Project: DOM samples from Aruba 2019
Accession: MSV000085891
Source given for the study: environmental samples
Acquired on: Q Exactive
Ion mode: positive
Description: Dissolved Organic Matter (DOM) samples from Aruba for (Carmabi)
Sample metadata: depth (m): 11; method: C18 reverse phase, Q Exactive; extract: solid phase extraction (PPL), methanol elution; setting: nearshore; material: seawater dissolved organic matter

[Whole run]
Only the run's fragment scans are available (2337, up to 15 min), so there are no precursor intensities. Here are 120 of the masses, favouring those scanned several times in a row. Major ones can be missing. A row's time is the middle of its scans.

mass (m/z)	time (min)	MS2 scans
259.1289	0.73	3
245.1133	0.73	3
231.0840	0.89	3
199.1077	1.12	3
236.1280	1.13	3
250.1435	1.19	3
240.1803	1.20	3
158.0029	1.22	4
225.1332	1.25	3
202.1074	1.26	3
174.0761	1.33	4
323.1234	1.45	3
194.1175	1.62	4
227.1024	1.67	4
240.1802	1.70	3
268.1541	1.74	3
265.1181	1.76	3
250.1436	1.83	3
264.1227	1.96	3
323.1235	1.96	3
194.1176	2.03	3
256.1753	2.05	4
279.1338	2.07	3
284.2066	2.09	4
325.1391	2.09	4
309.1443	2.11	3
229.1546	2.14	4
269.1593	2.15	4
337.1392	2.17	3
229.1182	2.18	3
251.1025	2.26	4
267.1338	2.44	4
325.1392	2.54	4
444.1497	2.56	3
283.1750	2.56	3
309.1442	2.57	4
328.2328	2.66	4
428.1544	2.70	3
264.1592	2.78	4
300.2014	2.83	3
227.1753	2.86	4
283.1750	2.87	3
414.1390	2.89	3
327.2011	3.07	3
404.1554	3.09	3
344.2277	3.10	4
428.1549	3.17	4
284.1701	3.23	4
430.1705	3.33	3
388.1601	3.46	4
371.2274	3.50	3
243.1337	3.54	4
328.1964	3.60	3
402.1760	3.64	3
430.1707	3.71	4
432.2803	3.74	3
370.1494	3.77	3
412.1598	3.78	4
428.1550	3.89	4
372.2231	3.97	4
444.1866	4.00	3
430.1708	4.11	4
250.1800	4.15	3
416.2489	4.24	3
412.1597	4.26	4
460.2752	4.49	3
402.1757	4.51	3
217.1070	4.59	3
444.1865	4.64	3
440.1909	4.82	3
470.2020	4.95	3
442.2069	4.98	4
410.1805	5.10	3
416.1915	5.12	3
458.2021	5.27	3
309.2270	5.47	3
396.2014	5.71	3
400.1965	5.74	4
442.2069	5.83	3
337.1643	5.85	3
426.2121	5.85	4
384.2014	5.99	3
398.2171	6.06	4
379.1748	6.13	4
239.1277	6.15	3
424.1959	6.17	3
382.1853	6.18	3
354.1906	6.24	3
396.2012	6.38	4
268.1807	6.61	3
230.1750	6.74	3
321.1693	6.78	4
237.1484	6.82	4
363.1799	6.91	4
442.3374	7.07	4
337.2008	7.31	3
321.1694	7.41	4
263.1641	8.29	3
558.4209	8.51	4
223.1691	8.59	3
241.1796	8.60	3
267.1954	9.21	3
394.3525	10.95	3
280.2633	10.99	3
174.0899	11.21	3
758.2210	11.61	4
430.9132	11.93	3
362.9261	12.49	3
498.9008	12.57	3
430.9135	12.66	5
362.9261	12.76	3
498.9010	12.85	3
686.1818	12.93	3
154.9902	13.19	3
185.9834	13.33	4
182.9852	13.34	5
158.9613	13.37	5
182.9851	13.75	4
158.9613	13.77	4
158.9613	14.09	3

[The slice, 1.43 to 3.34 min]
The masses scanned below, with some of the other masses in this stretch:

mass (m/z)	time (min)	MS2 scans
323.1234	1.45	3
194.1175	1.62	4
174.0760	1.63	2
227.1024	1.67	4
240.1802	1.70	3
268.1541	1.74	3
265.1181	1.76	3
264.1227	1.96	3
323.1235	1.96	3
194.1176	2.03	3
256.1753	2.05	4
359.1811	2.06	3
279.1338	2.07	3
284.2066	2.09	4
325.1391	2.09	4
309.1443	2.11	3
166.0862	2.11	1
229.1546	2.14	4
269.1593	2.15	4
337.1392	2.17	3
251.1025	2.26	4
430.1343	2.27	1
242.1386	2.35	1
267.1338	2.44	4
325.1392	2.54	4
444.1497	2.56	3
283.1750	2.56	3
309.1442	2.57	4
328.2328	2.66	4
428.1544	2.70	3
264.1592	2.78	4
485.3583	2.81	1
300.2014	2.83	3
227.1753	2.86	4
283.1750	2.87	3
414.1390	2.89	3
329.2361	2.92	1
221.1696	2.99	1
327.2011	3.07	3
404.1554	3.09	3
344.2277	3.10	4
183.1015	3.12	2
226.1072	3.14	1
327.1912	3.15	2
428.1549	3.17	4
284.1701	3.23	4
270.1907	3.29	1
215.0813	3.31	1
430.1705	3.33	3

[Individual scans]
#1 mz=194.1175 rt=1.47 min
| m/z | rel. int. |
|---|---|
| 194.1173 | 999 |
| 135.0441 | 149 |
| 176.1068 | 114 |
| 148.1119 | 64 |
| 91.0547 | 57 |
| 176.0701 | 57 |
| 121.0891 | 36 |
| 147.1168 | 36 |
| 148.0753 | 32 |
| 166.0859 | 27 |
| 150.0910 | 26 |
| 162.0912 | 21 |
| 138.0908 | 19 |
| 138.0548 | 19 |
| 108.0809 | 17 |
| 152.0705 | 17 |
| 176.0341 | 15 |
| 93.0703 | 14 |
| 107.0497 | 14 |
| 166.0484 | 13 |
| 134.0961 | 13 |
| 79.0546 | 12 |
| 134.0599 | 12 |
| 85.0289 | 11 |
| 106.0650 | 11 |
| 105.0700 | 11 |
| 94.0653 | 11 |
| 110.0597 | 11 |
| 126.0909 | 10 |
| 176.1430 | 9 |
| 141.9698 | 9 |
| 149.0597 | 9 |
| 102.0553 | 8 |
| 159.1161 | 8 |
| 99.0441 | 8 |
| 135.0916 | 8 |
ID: Composition C11H16NO2+; not identified further. Confidence 0.99.
Peaks: m/z 194.1173 precursor; m/z 176.1068 C11H14NO+ loss of H2O; m/z 166.0859 C9H12NO2+ loss of C2H4; m/z 162.0912 C10H12NO+ loss of CH4O; m/z 152.0705 C8H10NO2+ loss of C3H6; m/z 150.0910 C9H12NO+ loss of C2H4O; m/z 149.0597 C9H9O2+ loss of C2H7N; m/z 148.1119 C10H14N+ loss of CH2O2; m/z 148.0753 C9H10NO+ loss of C2H6O; m/z 138.0908 C8H12NO+ loss of C3H4O; m/z 138.0548 C7H8NO2+ loss of C4H8; m/z 135.0441 C8H7O2+ loss of C3H9N; m/z 134.0961 C9H12N+ loss of C2H4O2; m/z 134.0599 C8H8NO+ loss of C3H8O; m/z 126.0909 C7H12NO+ loss of C4H4O; m/z 121.0891 C8H11N+•; m/z 110.0597 C6H8NO+ loss of C5H8O; m/z 108.0809 C7H10N+ loss of C4H6O2; m/z 107.0497 C7H7O+ loss of C4H9NO; m/z 106.0650 C7H8N+ loss of C4H8O2; m/z 105.0700 C8H9+ loss of C3H7NO2; m/z 102.0553 C4H8NO2+ loss of C7H8; m/z 99.0441 C5H7O2+ loss of C6H9N; m/z 94.0653 C6H8N+ loss of C5H8O2; m/z 93.0703 C7H9+ loss of C4H7NO2; m/z 91.0547 C7H7+ loss of C4H9NO2; m/z 85.0289 C4H5O2+ loss of C7H11N; m/z 79.0546 C6H7+ loss of C5H9NO2

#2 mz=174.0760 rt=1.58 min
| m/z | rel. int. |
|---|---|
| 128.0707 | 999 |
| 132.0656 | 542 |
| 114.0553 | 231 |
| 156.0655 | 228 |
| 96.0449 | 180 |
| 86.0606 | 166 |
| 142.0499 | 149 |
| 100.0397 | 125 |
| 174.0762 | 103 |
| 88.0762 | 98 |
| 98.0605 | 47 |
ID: Likely formula C7H11NO4 ([M+H]+, ion C7H12NO4+). Confidence 1.00. Class: Carboxylic acids and derivatives.
Peaks: m/z 174.0762 precursor; m/z 156.0655 C7H10NO3+ loss of H2O; m/z 142.0499 C6H8NO3+ loss of CH4O; m/z 132.0656 C5H10NO3+ loss of C2H2O; m/z 128.0707 C6H10NO2+ loss of CH2O2; m/z 114.0553 C5H8NO2+ loss of C2H4O2; m/z 100.0397 C4H6NO2+ loss of C3H6O2; m/z 98.0605 C5H8NO+ loss of C2H4O3; m/z 96.0449 C5H6NO+ loss of C2H6O3; m/z 88.0762 C4H10NO+ loss of C3H2O3; m/z 86.0606 C4H8NO+ loss of C3H4O3

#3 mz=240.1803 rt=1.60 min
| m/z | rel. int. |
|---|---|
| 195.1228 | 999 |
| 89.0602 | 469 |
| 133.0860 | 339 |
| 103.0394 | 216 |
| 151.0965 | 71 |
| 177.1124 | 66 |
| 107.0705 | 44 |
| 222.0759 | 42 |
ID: Likely formula C10H22O5 ([M+NH4]+, ion C10H26NO5+). Confidence 0.94. Class: Organooxygen compounds.
Ranked candidates for C10H22O5 [M+NH4]+: 3,6,9,12-Tetraoxatetradecan-1-ol, CCOCCOCCOCCOCCO, p=0.43; other, p=0.57
Peaks: m/z 195.1228 C8H19O5+ loss of C2H7N; m/z 177.1124 C8H17O4+; m/z 151.0965 C6H15O4+ loss of C4H11NO; m/z 107.0705 C4H11O3+ loss of C6H15NO2; m/z 103.0394 C4H7O3+; m/z 89.0602 C4H9O2+

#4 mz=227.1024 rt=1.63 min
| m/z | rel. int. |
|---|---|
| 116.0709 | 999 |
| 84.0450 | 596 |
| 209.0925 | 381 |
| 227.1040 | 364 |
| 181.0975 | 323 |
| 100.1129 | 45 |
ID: Composition C10H15N2O4+; not identified further. Confidence 1.00. Class: Carboxylic acids and derivatives.
Peaks: m/z 227.1040 precursor; m/z 209.0925 C10H13N2O3+ loss of H2O; m/z 181.0975 C9H13N2O2+ loss of CH2O2; m/z 116.0709 C5H10NO2+ loss of C5H5NO2; m/z 84.0450 C4H6NO+ loss of C6H9NO3

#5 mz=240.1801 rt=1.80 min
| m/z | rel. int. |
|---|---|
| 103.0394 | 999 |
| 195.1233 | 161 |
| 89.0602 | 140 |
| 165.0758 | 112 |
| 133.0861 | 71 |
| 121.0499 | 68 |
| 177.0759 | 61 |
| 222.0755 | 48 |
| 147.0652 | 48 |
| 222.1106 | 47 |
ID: Likely formula C10H22O5 ([M+NH4]+, ion C10H26NO5+). Confidence 0.81.
Peaks: m/z 195.1233 C8H19O5+ loss of C2H7N; m/z 121.0499 C4H9O4+; m/z 103.0394 C4H7O3+; m/z 89.0602 C4H9O2+

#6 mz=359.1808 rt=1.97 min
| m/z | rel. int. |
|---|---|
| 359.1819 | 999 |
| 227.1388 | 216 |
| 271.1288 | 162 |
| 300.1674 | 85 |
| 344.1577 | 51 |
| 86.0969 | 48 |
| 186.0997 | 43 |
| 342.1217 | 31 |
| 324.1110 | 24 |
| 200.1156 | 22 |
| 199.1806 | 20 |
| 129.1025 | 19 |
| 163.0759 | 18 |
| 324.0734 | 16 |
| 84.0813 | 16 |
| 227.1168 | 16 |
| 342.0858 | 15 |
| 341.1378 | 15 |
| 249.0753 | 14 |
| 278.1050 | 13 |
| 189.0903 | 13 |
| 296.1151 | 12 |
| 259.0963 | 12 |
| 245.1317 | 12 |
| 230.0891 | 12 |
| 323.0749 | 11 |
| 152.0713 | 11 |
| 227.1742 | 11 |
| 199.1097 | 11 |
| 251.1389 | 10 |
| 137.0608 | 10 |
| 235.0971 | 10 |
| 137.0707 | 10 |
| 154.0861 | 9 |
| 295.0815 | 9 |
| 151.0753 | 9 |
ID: Tentative composition C16H27N2O7+. This scan alone may not settle the call. Confidence 0.73.
Peaks: m/z 359.1819 precursor; m/z 344.1577 C15H24N2O7+•; m/z 300.1674 C14H24N2O5+•; m/z 271.1288 C12H19N2O5+ loss of C4H8O2; m/z 259.0963 C15H15O4+; m/z 251.1389 C13H19N2O3+ loss of C3H8O4; m/z 249.0753 C13H13O5+; m/z 235.0971 C13H15O4+; m/z 227.1388 C11H19N2O3+ loss of C5H8O4; m/z 199.1806 C11H23N2O+ loss of C5H4O6; m/z 189.0903 C12H13O2+; m/z 163.0759 C10H11O2+ loss of C6H16N2O5; m/z 154.0861 C8H12NO2+; m/z 152.0713 C8H10NO2+; m/z 151.0753 C9H11O2+; m/z 137.0707 C7H9N2O+; m/z 137.0608 C8H9O2+; m/z 129.1025 C6H13N2O+; m/z 86.0969 C5H12N+; m/z 84.0813 C5H10N+

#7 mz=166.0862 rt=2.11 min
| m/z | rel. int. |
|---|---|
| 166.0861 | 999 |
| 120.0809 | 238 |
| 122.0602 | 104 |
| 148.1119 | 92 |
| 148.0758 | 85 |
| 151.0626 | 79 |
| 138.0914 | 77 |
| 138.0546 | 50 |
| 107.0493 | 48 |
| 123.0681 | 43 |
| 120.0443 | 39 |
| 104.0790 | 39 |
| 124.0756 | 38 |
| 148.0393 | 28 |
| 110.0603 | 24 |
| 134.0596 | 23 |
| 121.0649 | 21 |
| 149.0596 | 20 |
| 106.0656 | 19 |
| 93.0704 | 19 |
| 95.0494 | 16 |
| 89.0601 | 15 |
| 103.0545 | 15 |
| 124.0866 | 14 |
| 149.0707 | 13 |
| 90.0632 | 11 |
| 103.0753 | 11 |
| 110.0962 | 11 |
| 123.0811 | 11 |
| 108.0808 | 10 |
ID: Likely formula C9H11NO2 ([M+H]+, ion C9H12NO2+). Confidence 0.85.
Ranked candidates for C9H11NO2 [M+H]+: Phenylalanine, NC(Cc1ccccc1)C(=O)O, p=0.12; 1-(4-aminophenyl)-1-hydroxypropan-2-one, CC(=O)C(O)c1ccc(N)cc1, p=0.04; other, p=0.84
Peaks: m/z 166.0861 precursor; m/z 151.0626 C8H9NO2+•; m/z 149.0596 C9H9O2+ loss of NH3; m/z 148.0758 C9H10NO+ loss of H2O; m/z 138.0914 C8H12NO+ loss of CO; m/z 138.0546 C7H8NO2+ loss of C2H4; m/z 134.0596 C8H8NO+ loss of CH4O; m/z 124.0756 C7H10NO+ loss of C2H2O; m/z 123.0811 C8H11O+ loss of HNCO; m/z 123.0681 C7H9NO+•; m/z 122.0602 C7H8NO+ loss of C2H4O; m/z 121.0649 C8H9O+ loss of CH3NO; m/z 120.0809 C8H10N+ loss of CH2O2; m/z 120.0443 C7H6NO+ loss of C2H6O; m/z 110.0962 C7H12N+ loss of C2O2; m/z 110.0603 C6H8NO+ loss of C3H4O; m/z 108.0808 C7H10N+ loss of C2H2O2; m/z 107.0493 C7H7O+ loss of C2H5NO; m/z 106.0656 C7H8N+ loss of C2H4O2; m/z 103.0545 C8H7+ loss of CH5NO2; m/z 95.0494 C6H7O+ loss of C3H5NO; m/z 93.0704 C7H9+ loss of C2H3NO2

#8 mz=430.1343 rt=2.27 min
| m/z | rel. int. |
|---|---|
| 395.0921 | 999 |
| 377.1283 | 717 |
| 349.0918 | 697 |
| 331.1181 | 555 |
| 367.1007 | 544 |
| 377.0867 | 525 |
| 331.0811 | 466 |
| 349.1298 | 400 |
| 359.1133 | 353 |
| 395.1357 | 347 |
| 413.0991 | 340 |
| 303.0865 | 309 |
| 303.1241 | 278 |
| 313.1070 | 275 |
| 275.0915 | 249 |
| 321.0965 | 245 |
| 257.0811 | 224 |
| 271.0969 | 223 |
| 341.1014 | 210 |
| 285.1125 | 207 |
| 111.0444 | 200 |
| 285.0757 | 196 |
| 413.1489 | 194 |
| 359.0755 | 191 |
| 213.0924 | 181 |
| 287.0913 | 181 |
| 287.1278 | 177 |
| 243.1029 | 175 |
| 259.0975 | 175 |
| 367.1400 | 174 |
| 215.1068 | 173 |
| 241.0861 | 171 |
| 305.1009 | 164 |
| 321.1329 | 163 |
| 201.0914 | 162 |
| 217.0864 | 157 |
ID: Likely formula C18H20O11 ([M+NH4]+, ion C18H24NO11+). Confidence 0.95.
Peaks: m/z 377.0867 C18H17O9+ loss of 2 H2O + NH3; m/z 359.0755 C18H15O8+; m/z 349.0918 C17H17O8+; m/z 331.0811 C17H15O7+; m/z 321.1329 C17H21O6+ loss of CH3NO5; m/z 321.0965 C16H17O7+ loss of C2H7NO4; m/z 303.0865 C16H15O6+; m/z 287.1278 C17H19O4+ loss of CH5NO7; m/z 287.0913 C16H15O5+; m/z 285.1125 C17H17O4+; m/z 285.0757 C16H13O5+; m/z 275.0915 C15H15O5+ loss of C3H9NO6; m/z 271.0969 C16H15O4+; m/z 259.0975 C15H15O4+ loss of C3H9NO7; m/z 257.0811 C15H13O4+; m/z 241.0861 C15H13O3+; m/z 217.0864 C13H13O3+; m/z 215.1068 C14H15O2+; m/z 201.0914 C13H13O2+; m/z 111.0444 C6H7O2+

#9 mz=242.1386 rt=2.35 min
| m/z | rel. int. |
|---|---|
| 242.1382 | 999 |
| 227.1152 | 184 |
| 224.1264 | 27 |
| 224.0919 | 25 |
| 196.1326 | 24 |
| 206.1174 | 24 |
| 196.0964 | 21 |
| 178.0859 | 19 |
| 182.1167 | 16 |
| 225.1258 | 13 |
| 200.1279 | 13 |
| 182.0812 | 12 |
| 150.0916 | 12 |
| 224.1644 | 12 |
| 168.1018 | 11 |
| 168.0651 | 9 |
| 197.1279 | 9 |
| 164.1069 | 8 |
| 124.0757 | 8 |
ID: Likely formula C12H19NO4 ([M+H]+, ion C12H20NO4+). Confidence 0.72.
Peaks: m/z 242.1382 precursor; m/z 227.1152 C11H17NO4+•; m/z 206.1174 C12H16NO2+ loss of 2 H2O; m/z 200.1279 C10H18NO3+ loss of C2H2O; m/z 196.1326 C11H18NO2+ loss of CH2O2; m/z 196.0964 C10H14NO3+ loss of C2H6O; m/z 182.0812 C9H12NO3+ loss of C3H8O; m/z 178.0859 C10H12NO2+; m/z 168.1018 C9H14NO2+ loss of C3H6O2; m/z 168.0651 C8H10NO3+ loss of C4H10O; m/z 164.1069 C10H14NO+ loss of C2H6O3; m/z 150.0916 C9H12NO+ loss of C3H8O3; m/z 124.0757 C7H10NO+ loss of C5H10O3

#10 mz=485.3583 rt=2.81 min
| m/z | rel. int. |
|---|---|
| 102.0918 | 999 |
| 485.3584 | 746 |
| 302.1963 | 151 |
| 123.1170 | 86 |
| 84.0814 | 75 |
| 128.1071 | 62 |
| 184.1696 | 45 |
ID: Likely CC1(C)CC(OC(=O)CCC(=O)OC2CC(C)(C)N(CCO)C(C)(C)C2)CC(C)(C)N1CCO (C26H48N2O6, [M+H]+). Confidence 0.72. Class: Piperidines.
Ranked candidates for C26H48N2O6 [M+H]+: CC1(C)CC(OC(=O)CCC(=O)OC2CC(C)(C)N(CCO)C(C)(C)C2)CC(C)(C)N1CCO, p=0.72; CCON1C(C)(C)CC(OC(=O)CCC(=O)OC2CC(C)(C)N(OCC)C(C)(C)C2)CC1(C)C, p=0.04; other, p=0.24
Peaks: m/z 485.3584 precursor; m/z 302.1963 C15H28NO5+ (piece *OC(=O)CCC(=O)OC1CC(C)(C)N(CCO)C(C)(C)C1); m/z 184.1696 C11H22NO+ (piece *C1CC(C)(C)N(CCO)C(C)(C)C1); m/z 128.1071 C7H14NO+; m/z 123.1170 C9H15+; m/z 102.0918 C5H12NO+; m/z 84.0814 C5H10N+ tetrahydropyridinium (piperidine type)

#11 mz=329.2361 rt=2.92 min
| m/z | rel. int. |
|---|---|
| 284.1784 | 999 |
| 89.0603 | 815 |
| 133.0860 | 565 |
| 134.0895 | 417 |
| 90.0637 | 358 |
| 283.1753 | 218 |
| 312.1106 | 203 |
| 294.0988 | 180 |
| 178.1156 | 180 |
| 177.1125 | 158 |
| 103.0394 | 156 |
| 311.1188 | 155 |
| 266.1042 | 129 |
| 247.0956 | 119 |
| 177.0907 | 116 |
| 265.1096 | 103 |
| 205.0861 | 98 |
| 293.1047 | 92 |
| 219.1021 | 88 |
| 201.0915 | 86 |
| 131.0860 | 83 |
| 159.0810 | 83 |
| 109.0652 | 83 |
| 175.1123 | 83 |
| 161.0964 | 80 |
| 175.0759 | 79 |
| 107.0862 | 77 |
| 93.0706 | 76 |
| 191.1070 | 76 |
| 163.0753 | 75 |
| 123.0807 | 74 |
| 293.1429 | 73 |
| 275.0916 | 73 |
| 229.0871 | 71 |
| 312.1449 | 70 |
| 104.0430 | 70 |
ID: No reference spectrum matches. No confident formula. Neutral losses: C2H7N to 284.1784. Small ions: 123.0807 C8H11O+, 109.0652 C7H9O+, 103.0394 C4H7O3+, 89.0603 C4H9O2+.

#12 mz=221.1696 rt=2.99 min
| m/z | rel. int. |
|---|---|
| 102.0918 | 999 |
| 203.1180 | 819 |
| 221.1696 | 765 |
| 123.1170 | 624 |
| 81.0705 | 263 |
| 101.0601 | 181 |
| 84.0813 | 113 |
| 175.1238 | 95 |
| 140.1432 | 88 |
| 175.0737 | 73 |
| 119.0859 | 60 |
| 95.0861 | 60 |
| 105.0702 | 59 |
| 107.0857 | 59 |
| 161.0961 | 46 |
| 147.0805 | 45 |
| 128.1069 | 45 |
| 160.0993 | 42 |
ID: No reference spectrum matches. No confident formula. Small ions: 102.0918 C5H12NO+.

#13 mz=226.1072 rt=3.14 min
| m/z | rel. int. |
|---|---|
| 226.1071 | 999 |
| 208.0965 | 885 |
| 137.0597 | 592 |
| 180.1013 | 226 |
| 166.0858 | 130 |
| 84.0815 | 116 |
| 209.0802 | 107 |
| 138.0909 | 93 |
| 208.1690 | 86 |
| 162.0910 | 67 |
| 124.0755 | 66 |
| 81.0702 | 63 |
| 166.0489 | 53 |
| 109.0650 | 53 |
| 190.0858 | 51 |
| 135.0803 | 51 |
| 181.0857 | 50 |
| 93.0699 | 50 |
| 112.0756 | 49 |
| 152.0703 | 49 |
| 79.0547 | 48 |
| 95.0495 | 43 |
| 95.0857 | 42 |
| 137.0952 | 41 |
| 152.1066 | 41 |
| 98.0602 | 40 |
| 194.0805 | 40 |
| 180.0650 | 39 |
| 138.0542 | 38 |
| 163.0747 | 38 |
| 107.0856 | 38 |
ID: Likely formula C11H15NO4 ([M+H]+, ion C11H16NO4+). Confidence 0.87.
Peaks: m/z 226.1071 precursor; m/z 209.0802 C11H13O4+ loss of NH3; m/z 208.0965 C11H14NO3+ loss of H2O; m/z 194.0805 C10H12NO3+ loss of CH4O; m/z 190.0858 C11H12NO2+ loss of 2 H2O; m/z 181.0857 C10H13O3+ loss of CH3NO; m/z 180.1013 C10H14NO2+ loss of CH2O2; m/z 180.0650 C9H10NO3+ loss of C2H6O; m/z 166.0858 C9H12NO2+ loss of C2H4O2; m/z 163.0747 C10H11O2+ loss of CH5NO2; m/z 162.0910 C10H12NO+ loss of CH2O2 + H2O; m/z 152.1066 C9H14NO+ loss of C2H2O3; m/z 152.0703 C8H10NO2+ loss of C3H6O2; m/z 138.0909 C8H12NO+ loss of C3H4O3; m/z 138.0542 C7H8NO2+ loss of C4H8O2; m/z 137.0597 C8H9O2+ loss of C3H7NO2; m/z 135.0803 C9H11O+ loss of C2H5NO3; m/z 124.0755 C7H10NO+ loss of C4H6O3; m/z 112.0756 C6H10NO+ loss of C5H6O3; m/z 109.0650 C7H9O+ loss of C4H7NO3; m/z 107.0856 C8H11+ loss of C3H5NO4; m/z 98.0602 C5H8NO+ loss of C6H8O3; m/z 95.0857 C7H11+ loss of C4H5NO4; m/z 95.0495 C6H7O+ loss of C5H9NO3; m/z 93.0699 C7H9+ loss of C4H7NO4; m/z 84.0815 C5H10N+ loss of C6H6O4; m/z 81.0702 C6H9+ loss of C5H7NO4; m/z 79.0547 C6H7+ loss of C5H9NO4

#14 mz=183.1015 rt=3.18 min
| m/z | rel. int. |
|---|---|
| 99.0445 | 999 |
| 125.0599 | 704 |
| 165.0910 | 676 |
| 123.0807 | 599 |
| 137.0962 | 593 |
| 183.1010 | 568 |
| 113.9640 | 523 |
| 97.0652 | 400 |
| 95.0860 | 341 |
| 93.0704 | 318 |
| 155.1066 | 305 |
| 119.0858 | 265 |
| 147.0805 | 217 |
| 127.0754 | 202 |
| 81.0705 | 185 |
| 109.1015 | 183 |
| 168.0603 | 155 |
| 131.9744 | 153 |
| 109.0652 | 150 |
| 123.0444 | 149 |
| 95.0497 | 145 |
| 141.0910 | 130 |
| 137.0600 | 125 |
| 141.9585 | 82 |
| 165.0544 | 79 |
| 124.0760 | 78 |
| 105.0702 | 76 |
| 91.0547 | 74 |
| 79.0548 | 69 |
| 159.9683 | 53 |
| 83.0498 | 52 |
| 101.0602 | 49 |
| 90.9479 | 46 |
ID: Composition C10H15O3+; not identified further. Confidence 1.00.
Peaks: m/z 183.1010 precursor; m/z 165.0910 C10H13O2+ loss of H2O; m/z 155.1066 C9H15O2+ loss of CO; m/z 147.0805 C10H11O+ loss of 2 H2O; m/z 141.0910 C8H13O2+ loss of C2H2O; m/z 137.0962 C9H13O+ loss of CH2O2; m/z 137.0600 C8H9O2+ loss of C2H6O; m/z 127.0754 C7H11O2+ loss of C3H4O; m/z 125.0599 C7H9O2+ loss of C3H6O; m/z 123.0807 C8H11O+ loss of C2H4O2; m/z 123.0444 C7H7O2+ loss of C3H8O; m/z 119.0858 C9H11+ loss of CH2O2 + H2O; m/z 109.1015 C8H13+ loss of C2H2O3; m/z 109.0652 C7H9O+ loss of C3H6O2; m/z 105.0702 C8H9+ loss of C2H6O3; m/z 101.0602 C5H9O2+ loss of C5H6O; m/z 99.0445 C5H7O2+ loss of C5H8O; m/z 97.0652 C6H9O+ loss of C4H6O2; m/z 95.0860 C7H11+ loss of C3H4O3; m/z 95.0497 C6H7O+ loss of C4H8O2; m/z 93.0704 C7H9+ loss of C3H6O3; m/z 91.0547 C7H7+ loss of C3H8O3; m/z 83.0498 C5H7O+ loss of C5H8O2; m/z 81.0705 C6H9+ loss of C4H6O3; m/z 79.0548 C6H7+ loss of C4H8O3

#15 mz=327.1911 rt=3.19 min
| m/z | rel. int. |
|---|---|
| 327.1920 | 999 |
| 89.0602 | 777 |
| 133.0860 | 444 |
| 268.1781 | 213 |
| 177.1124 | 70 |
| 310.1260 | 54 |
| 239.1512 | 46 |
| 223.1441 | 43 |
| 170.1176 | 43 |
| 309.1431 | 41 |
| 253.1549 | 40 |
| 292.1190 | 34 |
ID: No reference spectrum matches. Tentative formulas, best first: C16H27N2O5+ 0.55. If right, neutral C16H26N2O5, [M+H]+. If C16H27N2O5+: assigned product ions: 253.1549 C13H21N2O3+, 223.1441 C12H19N2O2+, 177.1124 C8H17O4+, 170.1176 C9H16NO2+, 133.0860 C6H13O3+, 89.0602 C4H9O2+.

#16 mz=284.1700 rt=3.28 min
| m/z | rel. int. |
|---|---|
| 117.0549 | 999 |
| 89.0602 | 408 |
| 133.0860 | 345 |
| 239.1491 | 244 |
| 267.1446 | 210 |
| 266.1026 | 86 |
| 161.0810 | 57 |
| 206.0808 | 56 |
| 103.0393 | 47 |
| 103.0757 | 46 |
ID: Likely formula C11H22O7 ([M+NH4]+, ion C11H26NO7+). Confidence 0.98.
Ranked candidates for C11H22O7 [M+NH4]+: O=COCCOCCOCCOCCOCCO (in silico), p=0.10; COC(=O)COCCOCCOCCOCCO, p=0.04; other, p=0.86
Peaks: m/z 267.1446 C11H23O7+ loss of NH3; m/z 239.1491 C10H23O6+ loss of CH3NO; m/z 133.0860 C6H13O3+ loss of C5H13NO4; m/z 117.0549 C5H9O3+; m/z 103.0757 C5H11O2+ loss of C6H15NO5; m/z 103.0393 C4H7O3+; m/z 89.0602 C4H9O2+ loss of C7H17NO5

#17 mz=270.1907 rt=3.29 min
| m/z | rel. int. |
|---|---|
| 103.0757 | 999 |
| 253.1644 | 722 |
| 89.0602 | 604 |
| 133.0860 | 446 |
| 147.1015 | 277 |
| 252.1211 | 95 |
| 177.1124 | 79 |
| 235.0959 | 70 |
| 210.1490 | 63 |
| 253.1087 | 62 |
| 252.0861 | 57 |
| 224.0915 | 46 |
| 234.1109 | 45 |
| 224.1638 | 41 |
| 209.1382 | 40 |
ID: C11H24O6, seen as [M+NH4]+; assigned to 2,5,8,11,14-Pentaoxahexadecan-16-ol, COCCOCCOCCOCCOCCO. Confidence 0.92. Class: Organooxygen compounds.
Ranked candidates for C11H24O6 [M+NH4]+: 2,5,8,11,14-Pentaoxahexadecan-16-ol, COCCOCCOCCOCCOCCO, p=0.92; other, p=0.08
Peaks: m/z 253.1644 C11H25O6+ loss of NH3; m/z 209.1382 C9H21O5+ loss of C2H7NO; m/z 177.1124 C8H17O4+; m/z 147.1015 C7H15O3+ (piece *CCOCCOCCOC); m/z 133.0860 C6H13O3+; m/z 103.0757 C5H11O2+ (piece *CCOCCOC); m/z 89.0602 C4H9O2+

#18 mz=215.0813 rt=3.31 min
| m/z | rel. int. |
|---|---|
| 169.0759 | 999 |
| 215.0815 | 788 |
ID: Likely formula C12H10N2O2 ([M+H]+, ion C12H11N2O2+). Confidence 0.84.
Ranked candidates for C12H10N2O2 [M+H]+: 4,9-dihydro-3H-pyrido[3,4-b]indole-3-carboxylic acid, O=C(O)C1Cc2c([nH]c3ccccc23)C=N1, p=0.18; O=C(O)C1=C2N=c3ccccc3=C2CCN1 (in silico), p=0.03; other, p=0.79
Peaks: m/z 215.0815 precursor; m/z 169.0759 C11H9N2+ loss of CH2O2

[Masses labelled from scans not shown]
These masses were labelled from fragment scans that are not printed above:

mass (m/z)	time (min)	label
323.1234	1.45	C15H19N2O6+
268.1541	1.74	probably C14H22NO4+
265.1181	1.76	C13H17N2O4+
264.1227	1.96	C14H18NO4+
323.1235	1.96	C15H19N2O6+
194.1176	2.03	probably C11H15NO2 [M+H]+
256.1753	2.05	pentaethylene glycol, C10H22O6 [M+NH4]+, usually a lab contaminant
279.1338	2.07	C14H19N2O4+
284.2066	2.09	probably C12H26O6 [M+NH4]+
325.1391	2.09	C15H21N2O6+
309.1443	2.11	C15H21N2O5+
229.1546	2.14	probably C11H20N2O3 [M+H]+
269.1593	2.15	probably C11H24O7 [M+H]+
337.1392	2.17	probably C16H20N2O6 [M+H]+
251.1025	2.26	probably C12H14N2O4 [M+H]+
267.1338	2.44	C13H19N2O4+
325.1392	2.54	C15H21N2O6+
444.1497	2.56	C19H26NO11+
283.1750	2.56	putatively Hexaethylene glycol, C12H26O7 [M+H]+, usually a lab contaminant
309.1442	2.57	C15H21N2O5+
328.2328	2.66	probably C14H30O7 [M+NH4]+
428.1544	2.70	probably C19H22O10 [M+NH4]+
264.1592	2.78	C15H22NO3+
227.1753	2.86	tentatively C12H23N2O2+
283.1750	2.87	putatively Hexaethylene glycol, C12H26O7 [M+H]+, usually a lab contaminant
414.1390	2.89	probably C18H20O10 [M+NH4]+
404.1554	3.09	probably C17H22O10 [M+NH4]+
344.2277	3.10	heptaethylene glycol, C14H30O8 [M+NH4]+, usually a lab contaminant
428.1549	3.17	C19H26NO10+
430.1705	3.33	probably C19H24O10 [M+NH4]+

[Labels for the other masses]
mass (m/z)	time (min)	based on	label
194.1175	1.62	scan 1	C11H16NO2+
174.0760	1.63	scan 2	probably C7H11NO4 [M+H]+
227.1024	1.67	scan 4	C10H15N2O4+
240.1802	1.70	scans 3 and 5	probably C10H22O5 [M+NH4]+
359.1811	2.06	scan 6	tentatively C16H27N2O7+
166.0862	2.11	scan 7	probably C9H11NO2 [M+H]+
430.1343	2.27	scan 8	probably C18H20O11 [M+NH4]+
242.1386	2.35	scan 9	probably C12H19NO4 [M+H]+
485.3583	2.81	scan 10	likely CC1(C)CC(OC(=O)CCC(=O)OC2CC(C)(C)N(CCO)C(C)(C)C2)CC(C)(C)N1CCO, C26H48N2O6 [M+H]+, usually a lab contaminant
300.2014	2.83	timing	probably [M+NH4]+ of the molecule that gives 283.1750 (putatively Hexaethylene glycol), usually a lab contaminant
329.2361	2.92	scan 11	unknown
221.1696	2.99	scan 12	unknown
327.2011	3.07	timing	probably [M+H]+ of the molecule that gives 344.2277 (heptaethylene glycol), usually a lab contaminant
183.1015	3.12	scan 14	C10H15O3+
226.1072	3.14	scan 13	probably C11H15NO4 [M+H]+
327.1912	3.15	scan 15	unknown
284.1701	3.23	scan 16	probably C11H22O7 [M+NH4]+, in a PEG-type series, so probably a contaminant
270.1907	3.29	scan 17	2,5,8,11,14-Pentaoxahexadecan-16-ol, C11H24O6 [M+NH4]+, usually a lab contaminant
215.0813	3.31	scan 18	probably C12H10N2O2 [M+H]+

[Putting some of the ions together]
- At 2.87 min, 2 masses probably come from one molecule, putatively Hexaethylene glycol (C12H26O7), usually a lab contaminant: 283.1750 [M+H]+ and 300.2014 [M+NH4]+.
- At 3.10 min, 2 masses probably come from one molecule, heptaethylene glycol (C14H30O8), usually a lab contaminant: 344.2277 [M+NH4]+ and 327.2011 [M+H]+.